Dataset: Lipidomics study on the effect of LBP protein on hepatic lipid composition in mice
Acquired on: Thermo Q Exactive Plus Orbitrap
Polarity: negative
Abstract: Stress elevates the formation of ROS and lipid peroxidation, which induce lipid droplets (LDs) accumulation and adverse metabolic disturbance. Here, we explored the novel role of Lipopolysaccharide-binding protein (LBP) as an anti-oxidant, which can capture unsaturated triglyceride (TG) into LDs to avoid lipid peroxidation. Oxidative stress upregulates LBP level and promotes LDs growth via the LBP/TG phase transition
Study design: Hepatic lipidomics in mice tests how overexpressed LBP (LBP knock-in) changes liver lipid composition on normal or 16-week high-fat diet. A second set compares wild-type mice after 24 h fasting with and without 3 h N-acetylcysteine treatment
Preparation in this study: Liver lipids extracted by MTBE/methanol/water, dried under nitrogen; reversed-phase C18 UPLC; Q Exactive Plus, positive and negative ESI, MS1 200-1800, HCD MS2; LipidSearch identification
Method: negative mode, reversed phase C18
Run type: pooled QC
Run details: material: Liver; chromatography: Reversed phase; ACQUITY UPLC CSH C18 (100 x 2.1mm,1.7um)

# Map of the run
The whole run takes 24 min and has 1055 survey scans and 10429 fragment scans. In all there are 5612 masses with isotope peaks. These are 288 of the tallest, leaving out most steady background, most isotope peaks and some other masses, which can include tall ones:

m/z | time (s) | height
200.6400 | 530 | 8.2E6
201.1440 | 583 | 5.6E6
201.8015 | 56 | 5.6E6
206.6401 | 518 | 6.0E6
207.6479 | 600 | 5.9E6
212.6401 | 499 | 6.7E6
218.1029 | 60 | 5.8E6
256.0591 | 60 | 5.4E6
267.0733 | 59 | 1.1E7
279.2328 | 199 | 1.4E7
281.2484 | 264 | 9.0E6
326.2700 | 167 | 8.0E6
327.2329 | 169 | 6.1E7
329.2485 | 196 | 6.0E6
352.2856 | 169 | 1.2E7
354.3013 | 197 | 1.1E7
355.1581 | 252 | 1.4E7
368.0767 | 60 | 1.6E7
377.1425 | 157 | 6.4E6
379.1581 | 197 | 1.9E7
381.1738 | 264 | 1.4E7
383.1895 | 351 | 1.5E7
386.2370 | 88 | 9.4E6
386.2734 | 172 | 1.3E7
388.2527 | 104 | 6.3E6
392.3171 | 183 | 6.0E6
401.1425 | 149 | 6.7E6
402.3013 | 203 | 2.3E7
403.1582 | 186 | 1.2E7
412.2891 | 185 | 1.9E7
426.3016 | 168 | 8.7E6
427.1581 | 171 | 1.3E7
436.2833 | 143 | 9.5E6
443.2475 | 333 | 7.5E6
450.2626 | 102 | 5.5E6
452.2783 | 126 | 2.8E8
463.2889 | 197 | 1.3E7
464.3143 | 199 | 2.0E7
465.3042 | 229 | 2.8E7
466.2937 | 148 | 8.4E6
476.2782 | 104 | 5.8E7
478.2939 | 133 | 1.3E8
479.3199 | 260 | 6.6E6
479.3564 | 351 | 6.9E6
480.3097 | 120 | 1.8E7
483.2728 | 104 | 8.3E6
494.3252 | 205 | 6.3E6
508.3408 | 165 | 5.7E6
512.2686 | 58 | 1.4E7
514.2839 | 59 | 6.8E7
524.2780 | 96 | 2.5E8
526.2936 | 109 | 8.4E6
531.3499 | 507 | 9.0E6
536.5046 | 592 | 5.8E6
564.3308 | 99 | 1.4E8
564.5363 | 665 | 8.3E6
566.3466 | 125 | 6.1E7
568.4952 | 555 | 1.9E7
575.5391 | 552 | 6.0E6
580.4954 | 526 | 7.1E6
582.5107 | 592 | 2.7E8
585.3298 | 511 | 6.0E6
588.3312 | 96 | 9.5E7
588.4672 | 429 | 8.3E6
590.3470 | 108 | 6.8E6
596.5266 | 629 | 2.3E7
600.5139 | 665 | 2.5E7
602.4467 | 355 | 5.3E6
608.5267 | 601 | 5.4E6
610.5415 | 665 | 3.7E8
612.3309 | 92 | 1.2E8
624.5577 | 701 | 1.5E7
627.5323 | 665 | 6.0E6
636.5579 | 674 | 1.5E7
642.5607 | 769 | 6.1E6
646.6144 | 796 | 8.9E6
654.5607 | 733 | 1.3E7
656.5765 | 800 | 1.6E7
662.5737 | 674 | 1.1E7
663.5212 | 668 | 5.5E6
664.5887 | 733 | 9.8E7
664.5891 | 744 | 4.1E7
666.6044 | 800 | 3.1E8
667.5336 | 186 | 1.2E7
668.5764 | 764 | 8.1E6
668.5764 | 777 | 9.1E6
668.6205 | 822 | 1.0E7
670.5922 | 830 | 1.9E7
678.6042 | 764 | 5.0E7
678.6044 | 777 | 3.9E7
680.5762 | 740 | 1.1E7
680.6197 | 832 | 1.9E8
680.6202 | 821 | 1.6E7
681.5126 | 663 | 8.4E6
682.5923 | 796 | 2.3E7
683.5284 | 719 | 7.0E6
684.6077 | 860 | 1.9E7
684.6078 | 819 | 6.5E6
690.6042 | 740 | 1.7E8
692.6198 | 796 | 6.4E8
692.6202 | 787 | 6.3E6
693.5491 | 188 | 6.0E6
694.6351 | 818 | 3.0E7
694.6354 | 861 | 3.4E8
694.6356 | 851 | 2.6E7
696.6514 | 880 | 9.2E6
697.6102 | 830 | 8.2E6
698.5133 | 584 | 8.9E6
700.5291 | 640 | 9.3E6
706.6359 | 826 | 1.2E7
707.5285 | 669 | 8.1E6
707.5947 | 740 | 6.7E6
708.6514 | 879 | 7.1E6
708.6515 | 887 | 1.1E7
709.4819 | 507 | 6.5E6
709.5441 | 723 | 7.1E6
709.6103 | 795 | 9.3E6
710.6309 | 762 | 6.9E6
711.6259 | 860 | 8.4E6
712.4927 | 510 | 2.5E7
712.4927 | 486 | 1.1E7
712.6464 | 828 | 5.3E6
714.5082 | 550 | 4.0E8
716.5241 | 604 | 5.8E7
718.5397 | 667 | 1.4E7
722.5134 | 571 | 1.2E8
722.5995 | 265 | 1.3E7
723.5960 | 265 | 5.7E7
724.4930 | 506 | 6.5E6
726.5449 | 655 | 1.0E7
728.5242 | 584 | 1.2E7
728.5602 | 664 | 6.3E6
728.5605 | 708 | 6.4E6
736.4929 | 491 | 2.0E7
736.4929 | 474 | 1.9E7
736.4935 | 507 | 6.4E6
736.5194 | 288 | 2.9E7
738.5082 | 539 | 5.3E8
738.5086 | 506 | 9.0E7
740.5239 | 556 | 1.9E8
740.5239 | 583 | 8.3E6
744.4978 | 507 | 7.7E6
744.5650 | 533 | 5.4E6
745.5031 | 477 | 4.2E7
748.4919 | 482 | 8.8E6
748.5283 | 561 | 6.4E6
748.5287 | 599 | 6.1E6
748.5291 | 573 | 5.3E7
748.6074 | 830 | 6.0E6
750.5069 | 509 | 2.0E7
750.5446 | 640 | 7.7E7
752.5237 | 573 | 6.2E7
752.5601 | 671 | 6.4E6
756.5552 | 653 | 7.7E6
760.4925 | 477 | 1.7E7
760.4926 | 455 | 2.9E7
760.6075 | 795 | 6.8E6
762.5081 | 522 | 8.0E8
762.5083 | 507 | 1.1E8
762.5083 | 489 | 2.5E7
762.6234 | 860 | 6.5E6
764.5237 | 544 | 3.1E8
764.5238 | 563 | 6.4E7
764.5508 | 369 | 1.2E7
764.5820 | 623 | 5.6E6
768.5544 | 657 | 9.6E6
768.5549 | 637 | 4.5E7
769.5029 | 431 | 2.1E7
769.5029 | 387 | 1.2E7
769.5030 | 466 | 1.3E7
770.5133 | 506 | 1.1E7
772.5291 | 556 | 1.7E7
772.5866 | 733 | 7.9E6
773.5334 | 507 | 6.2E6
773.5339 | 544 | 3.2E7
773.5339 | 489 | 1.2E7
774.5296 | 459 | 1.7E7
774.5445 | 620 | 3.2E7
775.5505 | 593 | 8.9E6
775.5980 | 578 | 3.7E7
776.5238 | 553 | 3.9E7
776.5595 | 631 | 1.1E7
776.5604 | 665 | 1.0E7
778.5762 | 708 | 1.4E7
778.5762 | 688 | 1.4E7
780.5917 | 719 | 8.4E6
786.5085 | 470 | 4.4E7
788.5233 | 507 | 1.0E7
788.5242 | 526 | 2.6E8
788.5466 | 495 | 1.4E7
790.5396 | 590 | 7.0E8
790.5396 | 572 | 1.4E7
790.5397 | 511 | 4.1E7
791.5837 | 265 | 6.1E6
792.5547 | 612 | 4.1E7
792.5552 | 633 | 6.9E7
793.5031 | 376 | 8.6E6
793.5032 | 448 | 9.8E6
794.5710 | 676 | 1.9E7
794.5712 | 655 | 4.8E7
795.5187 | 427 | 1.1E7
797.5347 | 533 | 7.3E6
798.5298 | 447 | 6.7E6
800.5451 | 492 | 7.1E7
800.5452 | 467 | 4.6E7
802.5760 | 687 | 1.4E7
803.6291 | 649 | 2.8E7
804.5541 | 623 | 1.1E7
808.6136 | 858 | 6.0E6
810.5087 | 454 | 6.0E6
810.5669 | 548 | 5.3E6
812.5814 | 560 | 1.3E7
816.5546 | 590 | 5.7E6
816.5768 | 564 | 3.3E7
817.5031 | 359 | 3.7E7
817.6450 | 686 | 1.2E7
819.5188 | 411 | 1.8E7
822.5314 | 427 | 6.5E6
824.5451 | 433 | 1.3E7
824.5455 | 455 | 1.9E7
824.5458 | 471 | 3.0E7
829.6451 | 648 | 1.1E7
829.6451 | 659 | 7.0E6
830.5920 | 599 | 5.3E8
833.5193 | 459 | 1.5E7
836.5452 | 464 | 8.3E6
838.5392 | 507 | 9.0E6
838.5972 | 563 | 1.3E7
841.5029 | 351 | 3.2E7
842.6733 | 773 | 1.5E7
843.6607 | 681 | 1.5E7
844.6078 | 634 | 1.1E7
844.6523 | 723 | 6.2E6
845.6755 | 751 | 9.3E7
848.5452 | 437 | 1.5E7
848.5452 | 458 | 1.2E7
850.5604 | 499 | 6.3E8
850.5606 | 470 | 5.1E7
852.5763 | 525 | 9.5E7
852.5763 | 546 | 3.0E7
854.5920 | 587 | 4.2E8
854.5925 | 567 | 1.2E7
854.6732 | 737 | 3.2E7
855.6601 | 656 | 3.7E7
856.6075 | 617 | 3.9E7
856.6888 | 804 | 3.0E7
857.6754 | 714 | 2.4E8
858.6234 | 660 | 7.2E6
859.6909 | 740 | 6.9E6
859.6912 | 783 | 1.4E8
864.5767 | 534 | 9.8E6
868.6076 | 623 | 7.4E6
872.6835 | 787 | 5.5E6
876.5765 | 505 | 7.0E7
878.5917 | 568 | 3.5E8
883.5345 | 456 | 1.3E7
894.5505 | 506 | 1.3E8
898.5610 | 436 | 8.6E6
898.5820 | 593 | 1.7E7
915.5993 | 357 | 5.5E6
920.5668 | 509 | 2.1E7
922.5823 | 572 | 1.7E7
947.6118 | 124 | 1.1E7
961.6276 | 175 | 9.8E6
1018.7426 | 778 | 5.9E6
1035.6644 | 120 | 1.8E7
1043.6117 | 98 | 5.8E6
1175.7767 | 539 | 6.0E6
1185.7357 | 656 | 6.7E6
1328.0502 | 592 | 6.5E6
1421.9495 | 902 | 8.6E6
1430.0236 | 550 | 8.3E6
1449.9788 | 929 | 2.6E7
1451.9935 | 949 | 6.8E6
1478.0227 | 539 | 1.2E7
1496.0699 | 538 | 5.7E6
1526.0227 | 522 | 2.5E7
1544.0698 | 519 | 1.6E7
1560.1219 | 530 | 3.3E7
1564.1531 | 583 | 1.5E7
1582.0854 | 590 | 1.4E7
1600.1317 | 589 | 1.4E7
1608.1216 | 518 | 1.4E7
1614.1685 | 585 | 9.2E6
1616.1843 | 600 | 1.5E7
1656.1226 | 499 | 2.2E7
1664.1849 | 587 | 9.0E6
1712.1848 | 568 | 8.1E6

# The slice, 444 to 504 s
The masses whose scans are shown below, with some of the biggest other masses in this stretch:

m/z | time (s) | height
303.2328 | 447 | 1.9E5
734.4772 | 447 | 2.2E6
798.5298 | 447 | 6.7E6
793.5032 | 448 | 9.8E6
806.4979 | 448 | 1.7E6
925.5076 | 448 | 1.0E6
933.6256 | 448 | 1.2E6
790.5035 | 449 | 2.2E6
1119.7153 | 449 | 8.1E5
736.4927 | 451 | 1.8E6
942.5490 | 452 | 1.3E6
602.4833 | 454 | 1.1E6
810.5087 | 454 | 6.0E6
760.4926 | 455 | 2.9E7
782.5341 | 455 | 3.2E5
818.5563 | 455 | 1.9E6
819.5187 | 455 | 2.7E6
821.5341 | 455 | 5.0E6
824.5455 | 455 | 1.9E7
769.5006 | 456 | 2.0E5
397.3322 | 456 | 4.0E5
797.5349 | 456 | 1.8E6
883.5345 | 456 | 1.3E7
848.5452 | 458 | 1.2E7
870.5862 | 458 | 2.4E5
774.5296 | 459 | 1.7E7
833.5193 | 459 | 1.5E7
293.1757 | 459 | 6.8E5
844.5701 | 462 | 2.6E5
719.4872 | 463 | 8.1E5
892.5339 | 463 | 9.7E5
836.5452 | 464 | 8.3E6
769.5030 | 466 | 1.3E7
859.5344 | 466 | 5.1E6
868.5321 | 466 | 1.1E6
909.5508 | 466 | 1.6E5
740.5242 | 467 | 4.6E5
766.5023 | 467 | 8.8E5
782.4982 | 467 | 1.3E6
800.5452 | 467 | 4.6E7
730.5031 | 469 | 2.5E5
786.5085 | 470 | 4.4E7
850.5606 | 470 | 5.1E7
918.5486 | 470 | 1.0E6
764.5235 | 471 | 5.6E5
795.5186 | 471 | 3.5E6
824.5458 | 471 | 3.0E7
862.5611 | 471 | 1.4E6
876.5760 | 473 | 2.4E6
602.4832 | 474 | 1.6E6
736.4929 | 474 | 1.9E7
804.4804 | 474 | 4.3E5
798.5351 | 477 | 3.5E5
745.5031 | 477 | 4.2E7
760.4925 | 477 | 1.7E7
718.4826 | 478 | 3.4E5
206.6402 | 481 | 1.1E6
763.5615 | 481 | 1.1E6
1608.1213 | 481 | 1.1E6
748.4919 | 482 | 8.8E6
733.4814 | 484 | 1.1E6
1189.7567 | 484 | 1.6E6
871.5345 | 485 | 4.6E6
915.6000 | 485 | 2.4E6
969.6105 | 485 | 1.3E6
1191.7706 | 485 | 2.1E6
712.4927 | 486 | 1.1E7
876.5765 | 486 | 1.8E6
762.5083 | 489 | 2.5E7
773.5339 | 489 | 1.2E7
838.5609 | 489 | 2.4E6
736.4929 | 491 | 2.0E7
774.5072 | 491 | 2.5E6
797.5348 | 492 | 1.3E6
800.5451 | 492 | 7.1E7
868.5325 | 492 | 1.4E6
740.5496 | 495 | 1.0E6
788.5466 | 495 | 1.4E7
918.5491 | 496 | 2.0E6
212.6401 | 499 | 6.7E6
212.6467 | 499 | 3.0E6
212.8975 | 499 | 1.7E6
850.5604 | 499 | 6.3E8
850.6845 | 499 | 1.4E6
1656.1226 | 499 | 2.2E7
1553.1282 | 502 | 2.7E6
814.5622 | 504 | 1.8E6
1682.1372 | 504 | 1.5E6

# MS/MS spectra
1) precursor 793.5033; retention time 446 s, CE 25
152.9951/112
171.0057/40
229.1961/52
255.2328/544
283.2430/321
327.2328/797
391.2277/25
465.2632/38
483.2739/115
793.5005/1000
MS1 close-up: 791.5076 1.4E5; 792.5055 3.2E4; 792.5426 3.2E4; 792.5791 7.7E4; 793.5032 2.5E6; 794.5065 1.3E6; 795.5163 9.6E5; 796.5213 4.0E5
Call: The fragments point to phosphatidylglycerol (or its isomer BMP): PG 16:0_22:6, C44H75O10P, [M-H]-. Chain lengths come from the fragments; sn-positions and double-bond positions are open.
Annotated peaks:
- 793.5005 C44H74O10P- precursor
- 465.2632 C22H42O8P-
- 327.2328 C22H31O2-
- 283.2430 C21H31-
- 255.2328 C16H31O2-
- 229.1961 C17H25-
- 171.0057 C3H8O6P-
- 152.9951 C3H6O5P-

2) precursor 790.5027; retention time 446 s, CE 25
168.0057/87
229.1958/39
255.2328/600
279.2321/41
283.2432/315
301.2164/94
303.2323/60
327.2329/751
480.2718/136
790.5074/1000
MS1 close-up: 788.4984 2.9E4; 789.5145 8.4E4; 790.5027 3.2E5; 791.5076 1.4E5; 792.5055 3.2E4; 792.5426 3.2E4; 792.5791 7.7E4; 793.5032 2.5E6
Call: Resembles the [M-H]- spectrum of PE 38:6 (m/z 762.5079); the precursor differs by +CO. Formula C44H74NO9P, [M-H]-.
Annotated peaks:
- 790.5074 C44H73NO9P- precursor
- 480.2718 C22H43NO8P-
- 327.2329 C22H31O2-
- 283.2432 C21H31-
- 255.2328 C16H31O2-
- 229.1958 C17H25-
- 168.0057 C3H7NO5P-

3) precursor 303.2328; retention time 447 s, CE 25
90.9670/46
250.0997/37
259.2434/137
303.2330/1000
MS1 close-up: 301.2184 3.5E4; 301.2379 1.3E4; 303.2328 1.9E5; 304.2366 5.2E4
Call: Composition C20H31O2-; not identified further. Possibly formed in the source.
Annotated peaks:
- 303.2330 C20H31O2- precursor
- 259.2434 C19H31-

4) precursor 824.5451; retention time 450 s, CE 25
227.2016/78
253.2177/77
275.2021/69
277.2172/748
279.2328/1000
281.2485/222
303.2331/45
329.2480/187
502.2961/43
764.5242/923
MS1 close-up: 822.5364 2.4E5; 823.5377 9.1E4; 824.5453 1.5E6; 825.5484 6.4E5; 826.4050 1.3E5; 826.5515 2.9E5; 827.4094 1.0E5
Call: Lipid: PC 18:2_18:3 (C44H78NO8P, [M+HCOO]-).
Annotated peaks:
- 764.5242 C43H75NO8P-
- 329.2480 C22H33O2-
- 303.2331 C20H31O2-
- 281.2485 C18H33O2-
- 279.2328 C18H31O2-
- 277.2172 C18H29O2-
- 275.2021 C18H27O2-
- 253.2177 C16H29O2-
- 227.2016 C14H27O2-

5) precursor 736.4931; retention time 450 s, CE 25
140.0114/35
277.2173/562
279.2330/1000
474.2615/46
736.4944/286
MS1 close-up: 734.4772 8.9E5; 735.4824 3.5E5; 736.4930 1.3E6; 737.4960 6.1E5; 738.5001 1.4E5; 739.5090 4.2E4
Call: Level 3: PE 18:2_18:3 | C41H72NO8P | [M-H]-. Chain lengths come from the fragments; sn-positions and double-bond positions are open.
Annotated peaks:
- 736.4944 C41H71NO8P- precursor
- 474.2615 C23H41NO7P-
- 279.2330 C18H31O2-
- 277.2173 C18H29O2-

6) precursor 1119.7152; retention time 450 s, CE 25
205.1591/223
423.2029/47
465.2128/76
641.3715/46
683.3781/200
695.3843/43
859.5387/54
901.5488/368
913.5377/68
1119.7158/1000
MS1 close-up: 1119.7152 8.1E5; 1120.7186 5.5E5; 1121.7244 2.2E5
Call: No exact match. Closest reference: Antioxidant 1010, CC(C)(C)c1cc(CCC(=O)OCC(COC(=O)CCc2cc(C(C)(C)C)c(O)c(C(C)(C)C)c2)(COC(=O)CCc2cc(C(C)(C)C)c(O)c(C(C)(C)C)c2)COC(=O)CCc2cc(C(C)(C)C)c(O)c(C(C)(C)C)c2)cc(C(C)(C)C)c1O ([M-H]- 1175.7768), shifted by -56.0626 (-C4H8). Formula C69H100O12, [M-H]-. Treat the relationship as a lead only.
Annotated peaks:
- 1119.7158 C69H99O12- precursor
- 901.5488 C54H77O11-
- 683.3781 C39H55O10-
- 465.2128 C24H33O9-
- 205.1591 C14H21O-

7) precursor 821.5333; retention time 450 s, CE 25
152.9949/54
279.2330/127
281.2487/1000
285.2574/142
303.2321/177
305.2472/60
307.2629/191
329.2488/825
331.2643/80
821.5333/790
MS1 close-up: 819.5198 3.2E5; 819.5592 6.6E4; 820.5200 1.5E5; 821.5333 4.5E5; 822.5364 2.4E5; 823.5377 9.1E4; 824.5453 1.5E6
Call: phosphatidylglycerol (or its isomer BMP); PG 18:1_22:5; C46H79O10P; [M-H]-.
Annotated peaks:
- 821.5333 C46H78O10P- precursor
- 331.2643 C22H35O2-
- 329.2488 C22H33O2-
- 303.2321 C20H31O2-
- 281.2487 C18H33O2-
- 279.2330 C18H31O2-
- 152.9949 C3H6O5P-

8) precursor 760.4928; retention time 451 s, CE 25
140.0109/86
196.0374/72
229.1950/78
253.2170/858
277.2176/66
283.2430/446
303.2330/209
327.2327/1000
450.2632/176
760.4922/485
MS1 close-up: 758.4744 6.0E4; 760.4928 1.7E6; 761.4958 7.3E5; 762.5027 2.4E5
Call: The fragments point to phosphatidylethanolamine: PE 16:1_22:6, C43H72NO8P, [M-H]-.
Annotated peaks:
- 760.4922 C43H71NO8P- precursor
- 450.2632 C21H41NO7P-
- 327.2327 C22H31O2-
- 303.2330 C20H31O2-
- 283.2430 C21H31-
- 277.2176 C18H29O2-
- 253.2170 C16H29O2-
- 229.1950 C17H25-
- 196.0374 C5H11NO5P-
- 140.0109 C2H7NO4P-

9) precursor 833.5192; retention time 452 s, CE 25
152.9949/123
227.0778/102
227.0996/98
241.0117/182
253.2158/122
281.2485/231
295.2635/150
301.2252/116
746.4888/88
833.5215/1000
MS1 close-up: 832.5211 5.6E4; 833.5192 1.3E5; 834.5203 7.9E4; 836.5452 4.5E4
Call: Level 3: PI 16:1_18:1 | C43H79O13P | [M-H]-.
Annotated peaks:
- 833.5215 C43H78O13P- precursor
- 295.2635 C19H35O2-
- 281.2485 C18H33O2-
- 241.0117 C6H10O8P-
- 227.0778 C7H15O8-
- 152.9949 C3H6O5P-

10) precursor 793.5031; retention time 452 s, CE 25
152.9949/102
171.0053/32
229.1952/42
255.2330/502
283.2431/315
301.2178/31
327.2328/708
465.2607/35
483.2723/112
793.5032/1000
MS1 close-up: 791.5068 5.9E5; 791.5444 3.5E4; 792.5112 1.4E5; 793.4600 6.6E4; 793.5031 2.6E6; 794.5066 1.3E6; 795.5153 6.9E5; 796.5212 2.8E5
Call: [M-H]- of PG 16:0_22:6, C44H75O10P (rule-based lipid annotation).
Annotated peaks:
- 793.5032 C44H74O10P- precursor
- 483.2723 C22H44O9P-
- 465.2607 C22H42O8P-
- 327.2328 C22H31O2-
- 301.2178 C20H29O2-
- 283.2431 C21H31-
- 255.2330 C16H31O2-
- 229.1952 C17H25-
- 171.0053 C3H8O6P-
- 152.9949 C3H6O5P-

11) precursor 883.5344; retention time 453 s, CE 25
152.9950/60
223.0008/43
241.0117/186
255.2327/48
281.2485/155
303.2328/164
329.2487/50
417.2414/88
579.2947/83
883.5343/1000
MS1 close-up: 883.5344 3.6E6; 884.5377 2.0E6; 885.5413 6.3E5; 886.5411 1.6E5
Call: [M-H]- of PI 18:1_20:4, C47H81O13P (rule-based lipid annotation).
Annotated peaks:
- 883.5343 C47H80O13P- precursor
- 579.2947 C27H48O11P-
- 417.2414 C21H38O6P-
- 329.2487 C22H33O2-
- 303.2328 C20H31O2-
- 281.2485 C18H33O2-
- 255.2327 C16H31O2-
- 241.0117 C6H10O8P-
- 223.0008 C6H8O7P-
- 152.9950 C3H6O5P-

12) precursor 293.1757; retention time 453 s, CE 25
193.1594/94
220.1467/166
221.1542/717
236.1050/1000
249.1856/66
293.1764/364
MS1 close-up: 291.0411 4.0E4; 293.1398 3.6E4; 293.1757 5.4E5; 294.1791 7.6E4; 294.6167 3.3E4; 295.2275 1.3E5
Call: Composition C17H25O4-; not identified further.
Annotated peaks:
- 293.1764 C17H25O4- precursor
- 249.1856 C16H25O2-
- 236.1050 C13H16O4-•
- 221.1542 C14H21O2-
- 220.1467 C14H20O2-•
- 193.1594 C13H21O-

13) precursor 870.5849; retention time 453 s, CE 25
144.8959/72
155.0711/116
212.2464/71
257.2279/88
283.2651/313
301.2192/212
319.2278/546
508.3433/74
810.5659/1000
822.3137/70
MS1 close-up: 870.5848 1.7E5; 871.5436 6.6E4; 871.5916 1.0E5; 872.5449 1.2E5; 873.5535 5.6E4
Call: Lipid PC 38:4;O (C46H84NO9P, [M+HCOO]-); chains and positions are not fixed.
Annotated peaks:
- 810.5659 C45H81NO9P-
- 319.2278 C20H31O3-
- 257.2279 C19H29-
- 155.0711 C8H11O3-

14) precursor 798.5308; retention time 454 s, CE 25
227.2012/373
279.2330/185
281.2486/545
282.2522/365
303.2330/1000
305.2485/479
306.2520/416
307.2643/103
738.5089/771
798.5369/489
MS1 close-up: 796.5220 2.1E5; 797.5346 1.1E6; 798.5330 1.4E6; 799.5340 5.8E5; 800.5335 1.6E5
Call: PC 14:0_20:4, C42H76NO8P, [M+HCOO]-; phosphatidylcholine by its class-specific fragments.
Annotated peaks:
- 798.5369 C43H77NO10P- precursor
- 738.5089 C41H73NO8P-
- 307.2643 C20H35O2-
- 305.2485 C20H33O2-
- 303.2330 C20H31O2-
- 281.2486 C18H33O2-
- 279.2330 C18H31O2-
- 227.2012 C14H27O2-

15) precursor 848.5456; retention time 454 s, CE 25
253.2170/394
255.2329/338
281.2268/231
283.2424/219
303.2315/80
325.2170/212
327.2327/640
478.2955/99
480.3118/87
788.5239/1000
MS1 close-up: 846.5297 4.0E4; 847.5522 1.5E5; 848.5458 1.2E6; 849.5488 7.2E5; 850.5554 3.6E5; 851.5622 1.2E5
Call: Fragments are those of a phosphatidylcholine. Mass fits PC 16:1_22:6, C46H78NO8P, as [M+HCOO]-. Chain lengths come from the fragments; sn-positions and double-bond positions are open.
Annotated peaks:
- 788.5239 C45H75NO8P-
- 480.3118 C30H42NO4-
- 478.2955 C30H40NO4-
- 327.2327 C22H31O2-
- 325.2170 C22H29O2-
- 283.2424 C21H31-
- 281.2268 C21H29-
- 255.2329 C16H31O2-
- 253.2170 C16H29O2-

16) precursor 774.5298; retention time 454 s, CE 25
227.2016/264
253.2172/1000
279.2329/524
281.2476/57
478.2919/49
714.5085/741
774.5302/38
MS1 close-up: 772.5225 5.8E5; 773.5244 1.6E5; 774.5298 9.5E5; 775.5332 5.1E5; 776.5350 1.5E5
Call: The fragments point to phosphatidylcholine: PC 16:1_16:1, C40H76NO8P, [M+HCOO]-.
Annotated peaks:
- 774.5302 C41H77NO10P- precursor
- 714.5085 C39H73NO8P-
- 281.2476 C18H33O2-
- 279.2329 C18H31O2-
- 253.2172 C16H29O2-
- 227.2016 C14H27O2-

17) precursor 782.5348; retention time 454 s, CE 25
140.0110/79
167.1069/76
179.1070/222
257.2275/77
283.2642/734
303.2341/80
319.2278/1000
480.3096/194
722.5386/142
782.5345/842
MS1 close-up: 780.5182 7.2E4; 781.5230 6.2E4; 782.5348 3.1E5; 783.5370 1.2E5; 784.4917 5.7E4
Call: Likely formula C43H78NO9P ([M-H]-, ion C43H77NO9P-).
Annotated peaks:
- 782.5345 C43H77NO9P- precursor
- 480.3096 C23H47NO7P-
- 319.2278 C20H31O3-
- 283.2642 C18H35O2-
- 257.2275 C19H29-
- 179.1070 C11H15O2-
- 167.1069 C10H15O2-
- 140.0110 C2H7NO4P-

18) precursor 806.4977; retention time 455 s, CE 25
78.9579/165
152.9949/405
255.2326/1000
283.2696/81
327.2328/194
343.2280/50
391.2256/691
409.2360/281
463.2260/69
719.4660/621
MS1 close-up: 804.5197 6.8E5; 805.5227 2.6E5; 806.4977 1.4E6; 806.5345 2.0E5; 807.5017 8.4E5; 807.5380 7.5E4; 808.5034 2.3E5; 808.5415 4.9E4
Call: The fragments point to phosphatidylserine: PS 16:0_22:6, C44H74NO10P, [M-H]-.
Annotated peaks:
- 719.4660 C41H68O8P-
- 463.2260 C25H36O6P-
- 409.2360 C19H38O7P-
- 391.2256 C19H36O6P-
- 343.2280 C22H31O3-
- 327.2328 C22H31O2-
- 255.2326 C16H31O2-
- 152.9949 C3H6O5P-

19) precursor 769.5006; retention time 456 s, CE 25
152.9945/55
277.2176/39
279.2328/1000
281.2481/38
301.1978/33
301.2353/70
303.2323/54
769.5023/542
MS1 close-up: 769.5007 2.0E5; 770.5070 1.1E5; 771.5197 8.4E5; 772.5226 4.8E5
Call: phosphatidylglycerol (or its isomer BMP); PG 18:2_18:2; C42H75O10P; [M-H]-.
Annotated peaks:
- 769.5023 C42H74O10P- precursor
- 303.2323 C20H31O2-
- 279.2328 C18H31O2-

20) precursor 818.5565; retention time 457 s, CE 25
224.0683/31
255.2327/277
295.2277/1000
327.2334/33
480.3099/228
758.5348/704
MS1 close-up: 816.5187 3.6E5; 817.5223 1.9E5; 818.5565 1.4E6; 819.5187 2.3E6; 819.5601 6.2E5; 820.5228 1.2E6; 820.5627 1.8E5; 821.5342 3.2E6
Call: Lipid PC 34:2;O (C42H80NO9P, [M+HCOO]-); chains and positions are not fixed.
Annotated peaks:
- 758.5348 C41H77NO9P-
- 480.3099 C23H47NO7P-
- 295.2277 C18H31O3-
- 255.2327 C16H31O2-

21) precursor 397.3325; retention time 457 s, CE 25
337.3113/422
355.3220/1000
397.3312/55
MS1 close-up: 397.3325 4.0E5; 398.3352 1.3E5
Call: Composition C24H45O4-; not identified further.
Annotated peaks:
- 397.3312 C24H45O4- precursor
- 355.3220 C22H43O3-
- 337.3113 C22H41O2-

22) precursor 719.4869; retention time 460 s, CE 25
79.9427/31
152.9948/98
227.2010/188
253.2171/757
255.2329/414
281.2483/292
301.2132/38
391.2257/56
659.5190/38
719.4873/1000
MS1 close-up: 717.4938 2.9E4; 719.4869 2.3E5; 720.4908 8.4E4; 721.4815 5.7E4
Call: [M-H]- of PG 32:1, C38H73O10P (rule-based lipid annotation).
Annotated peaks:
- 719.4873 C38H72O10P- precursor
- 391.2257 C19H36O6P-
- 281.2483 C18H33O2-
- 255.2329 C16H31O2-
- 253.2171 C16H29O2-
- 227.2010 C14H27O2-
- 152.9948 C3H6O5P-

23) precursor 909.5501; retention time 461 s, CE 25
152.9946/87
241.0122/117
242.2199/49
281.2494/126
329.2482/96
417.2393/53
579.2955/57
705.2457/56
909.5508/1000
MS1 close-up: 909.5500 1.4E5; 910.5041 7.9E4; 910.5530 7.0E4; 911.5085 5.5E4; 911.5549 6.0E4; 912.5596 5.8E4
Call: phosphatidylinositol; PI 18:1_22:5; C49H83O13P; [M-H]-. Double-bond positions are not determined.
Annotated peaks:
- 909.5508 C49H82O13P- precursor
- 329.2482 C22H33O2-
- 241.0122 C6H10O8P-

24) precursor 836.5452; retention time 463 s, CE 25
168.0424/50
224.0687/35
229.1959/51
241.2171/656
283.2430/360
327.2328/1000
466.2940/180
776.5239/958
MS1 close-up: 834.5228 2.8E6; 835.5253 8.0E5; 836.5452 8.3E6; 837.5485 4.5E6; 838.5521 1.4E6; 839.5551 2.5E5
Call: phosphatidylcholine; PC 15:0_22:6; C45H78NO8P; [M+HCOO]-.
Annotated peaks:
- 776.5239 C44H75NO8P-
- 466.2940 C22H45NO7P-
- 327.2328 C22H31O2-
- 283.2430 C21H31-
- 241.2171 C15H29O2-
- 229.1959 C17H25-
- 168.0424 C4H11NO4P-

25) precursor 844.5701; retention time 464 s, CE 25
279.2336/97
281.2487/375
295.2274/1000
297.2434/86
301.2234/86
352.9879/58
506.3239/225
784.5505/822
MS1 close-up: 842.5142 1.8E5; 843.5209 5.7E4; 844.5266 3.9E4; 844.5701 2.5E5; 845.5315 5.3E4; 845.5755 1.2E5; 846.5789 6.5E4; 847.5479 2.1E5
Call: Lipid PC 36:3;O (C44H82NO9P, [M+HCOO]-); chains and positions are not fixed.
Annotated peaks:
- 784.5505 C43H79NO9P-
- 506.3239 C25H49NO7P-
- 297.2434 C18H33O3-
- 295.2274 C18H31O3-
- 281.2487 C18H33O2-
- 279.2336 C18H31O2-

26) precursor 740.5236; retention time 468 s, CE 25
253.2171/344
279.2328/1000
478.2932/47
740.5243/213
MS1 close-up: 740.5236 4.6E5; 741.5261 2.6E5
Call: Composition C41H75NO8P-; not identified further.
Annotated peaks:
- 740.5243 C41H75NO8P- precursor
- 478.2932 C23H45NO7P-
- 279.2328 C18H31O2-
- 253.2171 C16H29O2-

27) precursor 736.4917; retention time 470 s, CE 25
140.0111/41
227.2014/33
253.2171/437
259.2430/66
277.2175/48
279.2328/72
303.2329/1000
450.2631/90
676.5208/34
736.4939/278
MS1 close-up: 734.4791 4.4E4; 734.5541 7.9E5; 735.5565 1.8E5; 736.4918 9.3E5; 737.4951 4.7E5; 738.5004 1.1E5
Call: Level 3: PE 16:1_20:4 | C41H72NO8P | [M-H]-. Chain lengths come from the fragments; sn-positions and double-bond positions are open.
Annotated peaks:
- 736.4939 C41H71NO8P- precursor
- 450.2631 C21H41NO7P-
- 303.2329 C20H31O2-
- 279.2328 C18H31O2-
- 277.2175 C18H29O2-
- 259.2430 C19H31-
- 253.2171 C16H29O2-
- 140.0111 C2H7NO4P-

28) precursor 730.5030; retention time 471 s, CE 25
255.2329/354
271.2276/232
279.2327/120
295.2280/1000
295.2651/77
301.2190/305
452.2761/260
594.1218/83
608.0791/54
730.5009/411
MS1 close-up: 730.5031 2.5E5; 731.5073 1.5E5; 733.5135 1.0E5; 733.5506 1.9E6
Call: Lipid PE 34:2;O (C39H74NO9P, [M-H]-); chains and positions are not fixed.
Annotated peaks:
- 730.5009 C39H73NO9P- precursor
- 295.2280 C18H31O3-
- 279.2327 C18H31O2-
- 271.2276 C16H31O3-
- 255.2329 C16H31O2-

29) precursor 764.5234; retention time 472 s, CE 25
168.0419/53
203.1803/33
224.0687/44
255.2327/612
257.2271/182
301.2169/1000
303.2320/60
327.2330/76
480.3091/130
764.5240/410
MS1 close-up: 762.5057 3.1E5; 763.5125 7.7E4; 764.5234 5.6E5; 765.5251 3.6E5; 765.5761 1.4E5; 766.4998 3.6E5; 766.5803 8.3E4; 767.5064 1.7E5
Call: Composition C43H75NO8P-; not identified further. Class: Glycerophospholipids.
Annotated peaks:
- 764.5240 C43H75NO8P- precursor
- 480.3091 C23H47NO7P-
- 327.2330 C22H31O2-
- 303.2320 C20H31O2-
- 301.2169 C20H29O2-
- 257.2271 C19H29-
- 255.2327 C16H31O2-
- 224.0687 C7H15NO5P-

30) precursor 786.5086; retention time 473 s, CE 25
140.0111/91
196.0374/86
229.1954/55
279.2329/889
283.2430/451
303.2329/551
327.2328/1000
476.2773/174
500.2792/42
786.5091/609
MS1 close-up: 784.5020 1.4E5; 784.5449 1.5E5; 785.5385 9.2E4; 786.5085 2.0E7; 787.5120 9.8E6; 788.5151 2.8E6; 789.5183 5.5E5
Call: Lipid: PE 40:8 (C45H74NO8P, [M-H]-).
Annotated peaks:
- 786.5091 C45H73NO8P- precursor
- 500.2792 C25H43NO7P-
- 476.2773 C23H43NO7P-
- 327.2328 C22H31O2-
- 303.2329 C20H31O2-
- 283.2430 C21H31-
- 279.2329 C18H31O2-
- 229.1954 C17H25-
- 196.0374 C5H11NO5P-
- 140.0111 C2H7NO4P-

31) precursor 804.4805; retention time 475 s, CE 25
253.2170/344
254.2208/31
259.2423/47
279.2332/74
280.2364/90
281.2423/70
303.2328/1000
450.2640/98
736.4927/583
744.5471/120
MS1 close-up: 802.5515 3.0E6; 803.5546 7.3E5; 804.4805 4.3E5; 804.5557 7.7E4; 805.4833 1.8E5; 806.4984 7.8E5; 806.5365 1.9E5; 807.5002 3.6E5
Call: Comes out with scan 27, and the two masses fit one molecule, C41H72NO8P, as [M-H]- there and [M-H+HCOONa]- here. From this scan alone: Lipid PS 36:4 (C42H74NO10P, [M+Na-2H]-); chains and positions are not fixed. Another ion of the same compound would help confirm this.
Annotated peaks:
- 736.4927 C41H71NO8P-
- 303.2328 C20H31O2-
- 279.2332 C18H31O2-
- 259.2423 C19H31-
- 253.2170 C16H29O2-

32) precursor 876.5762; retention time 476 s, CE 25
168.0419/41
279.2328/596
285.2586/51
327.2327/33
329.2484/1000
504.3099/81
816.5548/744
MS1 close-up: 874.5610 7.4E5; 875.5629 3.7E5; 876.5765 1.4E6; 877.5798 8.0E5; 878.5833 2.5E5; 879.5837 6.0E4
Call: phosphatidylcholine; PC 18:2_22:5; C48H82NO8P; [M+HCOO]-.
Annotated peaks:
- 816.5548 C47H79NO8P-
- 504.3099 C25H47NO7P-
- 329.2484 C22H33O2-
- 285.2586 C21H33-
- 279.2328 C18H31O2-

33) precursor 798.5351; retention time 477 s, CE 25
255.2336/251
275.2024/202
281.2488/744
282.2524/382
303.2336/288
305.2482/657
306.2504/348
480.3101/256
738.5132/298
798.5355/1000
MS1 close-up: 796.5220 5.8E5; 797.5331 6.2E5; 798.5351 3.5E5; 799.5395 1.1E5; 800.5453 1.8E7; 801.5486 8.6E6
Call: Composition C44H78O10P-; not identified further. The selected precursor is its M+1 isotope peak.

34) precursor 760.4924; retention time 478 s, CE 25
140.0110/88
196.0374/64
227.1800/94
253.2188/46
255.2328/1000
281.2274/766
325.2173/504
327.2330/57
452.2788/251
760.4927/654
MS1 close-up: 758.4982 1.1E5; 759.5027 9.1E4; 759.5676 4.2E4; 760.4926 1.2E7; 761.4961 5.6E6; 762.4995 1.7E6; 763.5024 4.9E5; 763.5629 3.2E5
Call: Composition C43H71NO8P-; not identified further. Class: Glycerophospholipids.
Annotated peaks:
- 760.4927 C43H71NO8P- precursor
- 452.2788 C21H43NO7P-
- 327.2330 C22H31O2-
- 325.2173 C22H29O2-
- 281.2274 C21H29-
- 255.2328 C16H31O2-
- 227.1800 C17H23-
- 196.0374 C5H11NO5P-
- 140.0110 C2H7NO4P-

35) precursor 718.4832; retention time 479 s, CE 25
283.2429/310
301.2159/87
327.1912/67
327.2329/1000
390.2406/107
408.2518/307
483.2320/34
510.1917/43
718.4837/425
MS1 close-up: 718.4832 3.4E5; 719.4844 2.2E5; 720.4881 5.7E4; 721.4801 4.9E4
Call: Lipid PE O-36:7 (C41H70NO7P, [M-H]-); chains and positions are not fixed.
Annotated peaks:
- 718.4837 C41H69NO7P- precursor
- 408.2518 C19H39NO6P-
- 390.2406 C19H37NO5P-
- 327.2329 C22H31O2-
- 283.2429 C21H31-

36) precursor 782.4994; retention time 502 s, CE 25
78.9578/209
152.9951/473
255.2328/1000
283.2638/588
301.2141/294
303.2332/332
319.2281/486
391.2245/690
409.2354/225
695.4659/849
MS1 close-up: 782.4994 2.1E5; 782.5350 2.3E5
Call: Composition C42H73NO10P-; not identified further.
Annotated peaks:
- 695.4659 C39H68O8P-
- 409.2354 C19H38O7P-
- 391.2245 C19H36O6P-
- 319.2281 C20H31O3-
- 303.2332 C20H31O2-
- 283.2638 C18H35O2-
- 255.2328 C16H31O2-
- 152.9951 C3H6O5P-

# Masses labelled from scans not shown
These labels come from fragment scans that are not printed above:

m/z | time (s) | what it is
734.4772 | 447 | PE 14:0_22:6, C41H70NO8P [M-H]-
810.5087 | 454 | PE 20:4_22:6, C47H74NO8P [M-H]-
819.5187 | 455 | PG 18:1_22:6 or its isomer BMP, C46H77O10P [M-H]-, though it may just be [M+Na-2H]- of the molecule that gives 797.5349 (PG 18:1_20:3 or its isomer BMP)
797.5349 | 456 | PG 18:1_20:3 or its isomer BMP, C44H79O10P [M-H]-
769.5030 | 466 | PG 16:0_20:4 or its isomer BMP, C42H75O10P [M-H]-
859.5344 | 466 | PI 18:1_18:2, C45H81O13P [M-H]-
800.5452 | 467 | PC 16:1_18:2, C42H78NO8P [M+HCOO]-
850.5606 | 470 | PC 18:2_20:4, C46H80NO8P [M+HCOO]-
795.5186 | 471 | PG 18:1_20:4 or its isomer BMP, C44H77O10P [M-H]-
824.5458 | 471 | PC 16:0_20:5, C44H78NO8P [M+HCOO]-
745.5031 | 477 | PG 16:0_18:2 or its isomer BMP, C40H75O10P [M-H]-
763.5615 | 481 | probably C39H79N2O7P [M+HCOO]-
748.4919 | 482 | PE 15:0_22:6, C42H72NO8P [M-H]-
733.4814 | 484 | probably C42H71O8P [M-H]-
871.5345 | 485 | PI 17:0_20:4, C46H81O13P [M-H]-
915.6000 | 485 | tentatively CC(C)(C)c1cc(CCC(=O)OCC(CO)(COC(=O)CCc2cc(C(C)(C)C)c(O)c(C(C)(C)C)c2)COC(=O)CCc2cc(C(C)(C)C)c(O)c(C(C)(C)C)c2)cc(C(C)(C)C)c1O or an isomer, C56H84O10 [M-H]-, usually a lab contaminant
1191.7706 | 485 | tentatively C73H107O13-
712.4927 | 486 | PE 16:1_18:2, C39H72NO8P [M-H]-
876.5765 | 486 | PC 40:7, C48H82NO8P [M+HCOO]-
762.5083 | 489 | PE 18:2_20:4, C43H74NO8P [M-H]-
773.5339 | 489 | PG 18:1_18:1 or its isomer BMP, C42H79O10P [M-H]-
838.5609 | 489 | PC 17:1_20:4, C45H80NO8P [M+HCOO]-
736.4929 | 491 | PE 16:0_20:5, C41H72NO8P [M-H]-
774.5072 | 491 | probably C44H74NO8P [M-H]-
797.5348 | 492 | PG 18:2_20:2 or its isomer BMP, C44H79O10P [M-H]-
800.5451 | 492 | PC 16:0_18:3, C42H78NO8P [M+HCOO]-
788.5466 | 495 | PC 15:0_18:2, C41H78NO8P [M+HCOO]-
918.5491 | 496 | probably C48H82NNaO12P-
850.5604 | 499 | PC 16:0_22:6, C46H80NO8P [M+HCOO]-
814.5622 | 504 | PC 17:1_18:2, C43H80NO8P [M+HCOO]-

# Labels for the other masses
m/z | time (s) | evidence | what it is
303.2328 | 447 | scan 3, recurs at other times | C20H31O2- (perhaps background, or a peak's tail)
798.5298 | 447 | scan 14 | PC 14:0_20:4, C42H76NO8P [M+HCOO]-
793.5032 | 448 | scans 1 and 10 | PG 16:0_22:6 or its isomer BMP, C44H75O10P [M-H]-
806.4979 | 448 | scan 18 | PS 16:0_22:6, C44H74NO10P [M-H]-
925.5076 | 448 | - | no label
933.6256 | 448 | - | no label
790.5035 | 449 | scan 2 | probably C44H74NO9P [M-H]-
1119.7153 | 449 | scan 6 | probably C69H100O12 [M-H]-
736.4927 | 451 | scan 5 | PE 18:2_18:3, C41H72NO8P [M-H]-
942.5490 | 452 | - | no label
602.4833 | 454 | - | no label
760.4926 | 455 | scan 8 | PE 16:1_22:6, C43H72NO8P [M-H]-
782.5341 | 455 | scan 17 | probably C43H78NO9P [M-H]-
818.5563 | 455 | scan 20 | PC 34:2;O, C42H80NO9P [M+HCOO]-
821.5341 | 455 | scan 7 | PG 18:1_22:5 or its isomer BMP, C46H79O10P [M-H]-
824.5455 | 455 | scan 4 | PC 18:2_18:3, C44H78NO8P [M+HCOO]-
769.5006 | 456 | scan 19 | PG 18:2_18:2 or its isomer BMP, C42H75O10P [M-H]-
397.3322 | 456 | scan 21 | C24H45O4-
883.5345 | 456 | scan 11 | PI 18:1_20:4, C47H81O13P [M-H]-
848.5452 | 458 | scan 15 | PC 16:1_22:6, C46H78NO8P [M+HCOO]-
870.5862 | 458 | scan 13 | PC 38:4;O, C46H84NO9P [M+HCOO]-
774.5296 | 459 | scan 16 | PC 16:1_16:1, C40H76NO8P [M+HCOO]-
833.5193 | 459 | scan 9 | PI 16:1_18:1, C43H79O13P [M-H]-
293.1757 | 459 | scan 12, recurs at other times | C17H25O4- (perhaps background, or a peak's tail)
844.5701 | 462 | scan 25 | PC 36:3;O, C44H82NO9P [M+HCOO]-
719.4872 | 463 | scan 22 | PG 32:1 or its isomer BMP, C38H73O10P [M-H]-
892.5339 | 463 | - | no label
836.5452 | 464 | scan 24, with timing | PC 15:0_22:6, C45H78NO8P [M+HCOO]-, though it may just be [M-H+CH3COONa]- of the molecule that gives 800.5452 (PC 16:1_18:2)
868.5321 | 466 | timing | probably [M+HCOO+HCOONa]- of the molecule that gives 800.5452 (PC 16:1_18:2)
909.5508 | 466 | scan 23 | PI 18:1_22:5, C49H83O13P [M-H]-
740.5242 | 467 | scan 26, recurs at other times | C41H75NO8P- (perhaps background, or a peak's tail)
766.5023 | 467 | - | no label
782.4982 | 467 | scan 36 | C42H73NO10P-
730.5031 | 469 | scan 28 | PE 34:2;O, C39H74NO9P [M-H]-
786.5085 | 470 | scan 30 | PE 40:8, C45H74NO8P [M-H]-
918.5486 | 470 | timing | probably [M+HCOO+HCOONa]- of the molecule that gives 850.5606 (PC 18:2_20:4)
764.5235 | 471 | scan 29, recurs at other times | C43H75NO8P- (perhaps background, or a peak's tail)
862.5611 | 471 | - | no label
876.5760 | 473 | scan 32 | PC 18:2_22:5, C48H82NO8P [M+HCOO]-
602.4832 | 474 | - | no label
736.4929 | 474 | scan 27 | PE 16:1_20:4, C41H72NO8P [M-H]-
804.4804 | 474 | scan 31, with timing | likely PS 36:4, C42H74NO10P [M+Na-2H]-, though it may just be [M-H+HCOONa]- of the molecule that gives 736.4929 (PE 16:1_20:4)
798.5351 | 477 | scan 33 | perhaps an isotope peak of C44H78O10P-
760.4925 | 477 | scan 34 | C43H71NO8P-
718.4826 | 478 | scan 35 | PE O-36:7, C41H70NO7P [M-H]-
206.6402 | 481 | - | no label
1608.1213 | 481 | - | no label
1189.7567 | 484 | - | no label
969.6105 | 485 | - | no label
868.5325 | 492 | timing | probably [M+HCOO+HCOONa]- of the molecule that gives 800.5451 (PC 16:0_18:3)
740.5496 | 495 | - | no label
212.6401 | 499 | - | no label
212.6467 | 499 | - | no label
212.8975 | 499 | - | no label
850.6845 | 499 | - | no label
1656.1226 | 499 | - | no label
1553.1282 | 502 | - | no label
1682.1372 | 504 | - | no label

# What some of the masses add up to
- At 467 s, 2 masses probably come from one molecule, PC 16:1_18:2 (C42H78NO8P): 800.5452 [M+HCOO]- and 868.5321 [M+HCOO+HCOONa]-.
- At 470 s, 2 masses probably come from one molecule, PC 18:2_20:4 (C46H80NO8P): 850.5606 [M+HCOO]- and 918.5486 [M+HCOO+HCOONa]-.
- At 492 s, 2 masses probably come from one molecule, PC 16:0_18:3 (C42H78NO8P): 800.5451 [M+HCOO]- and 868.5325 [M+HCOO+HCOONa]-.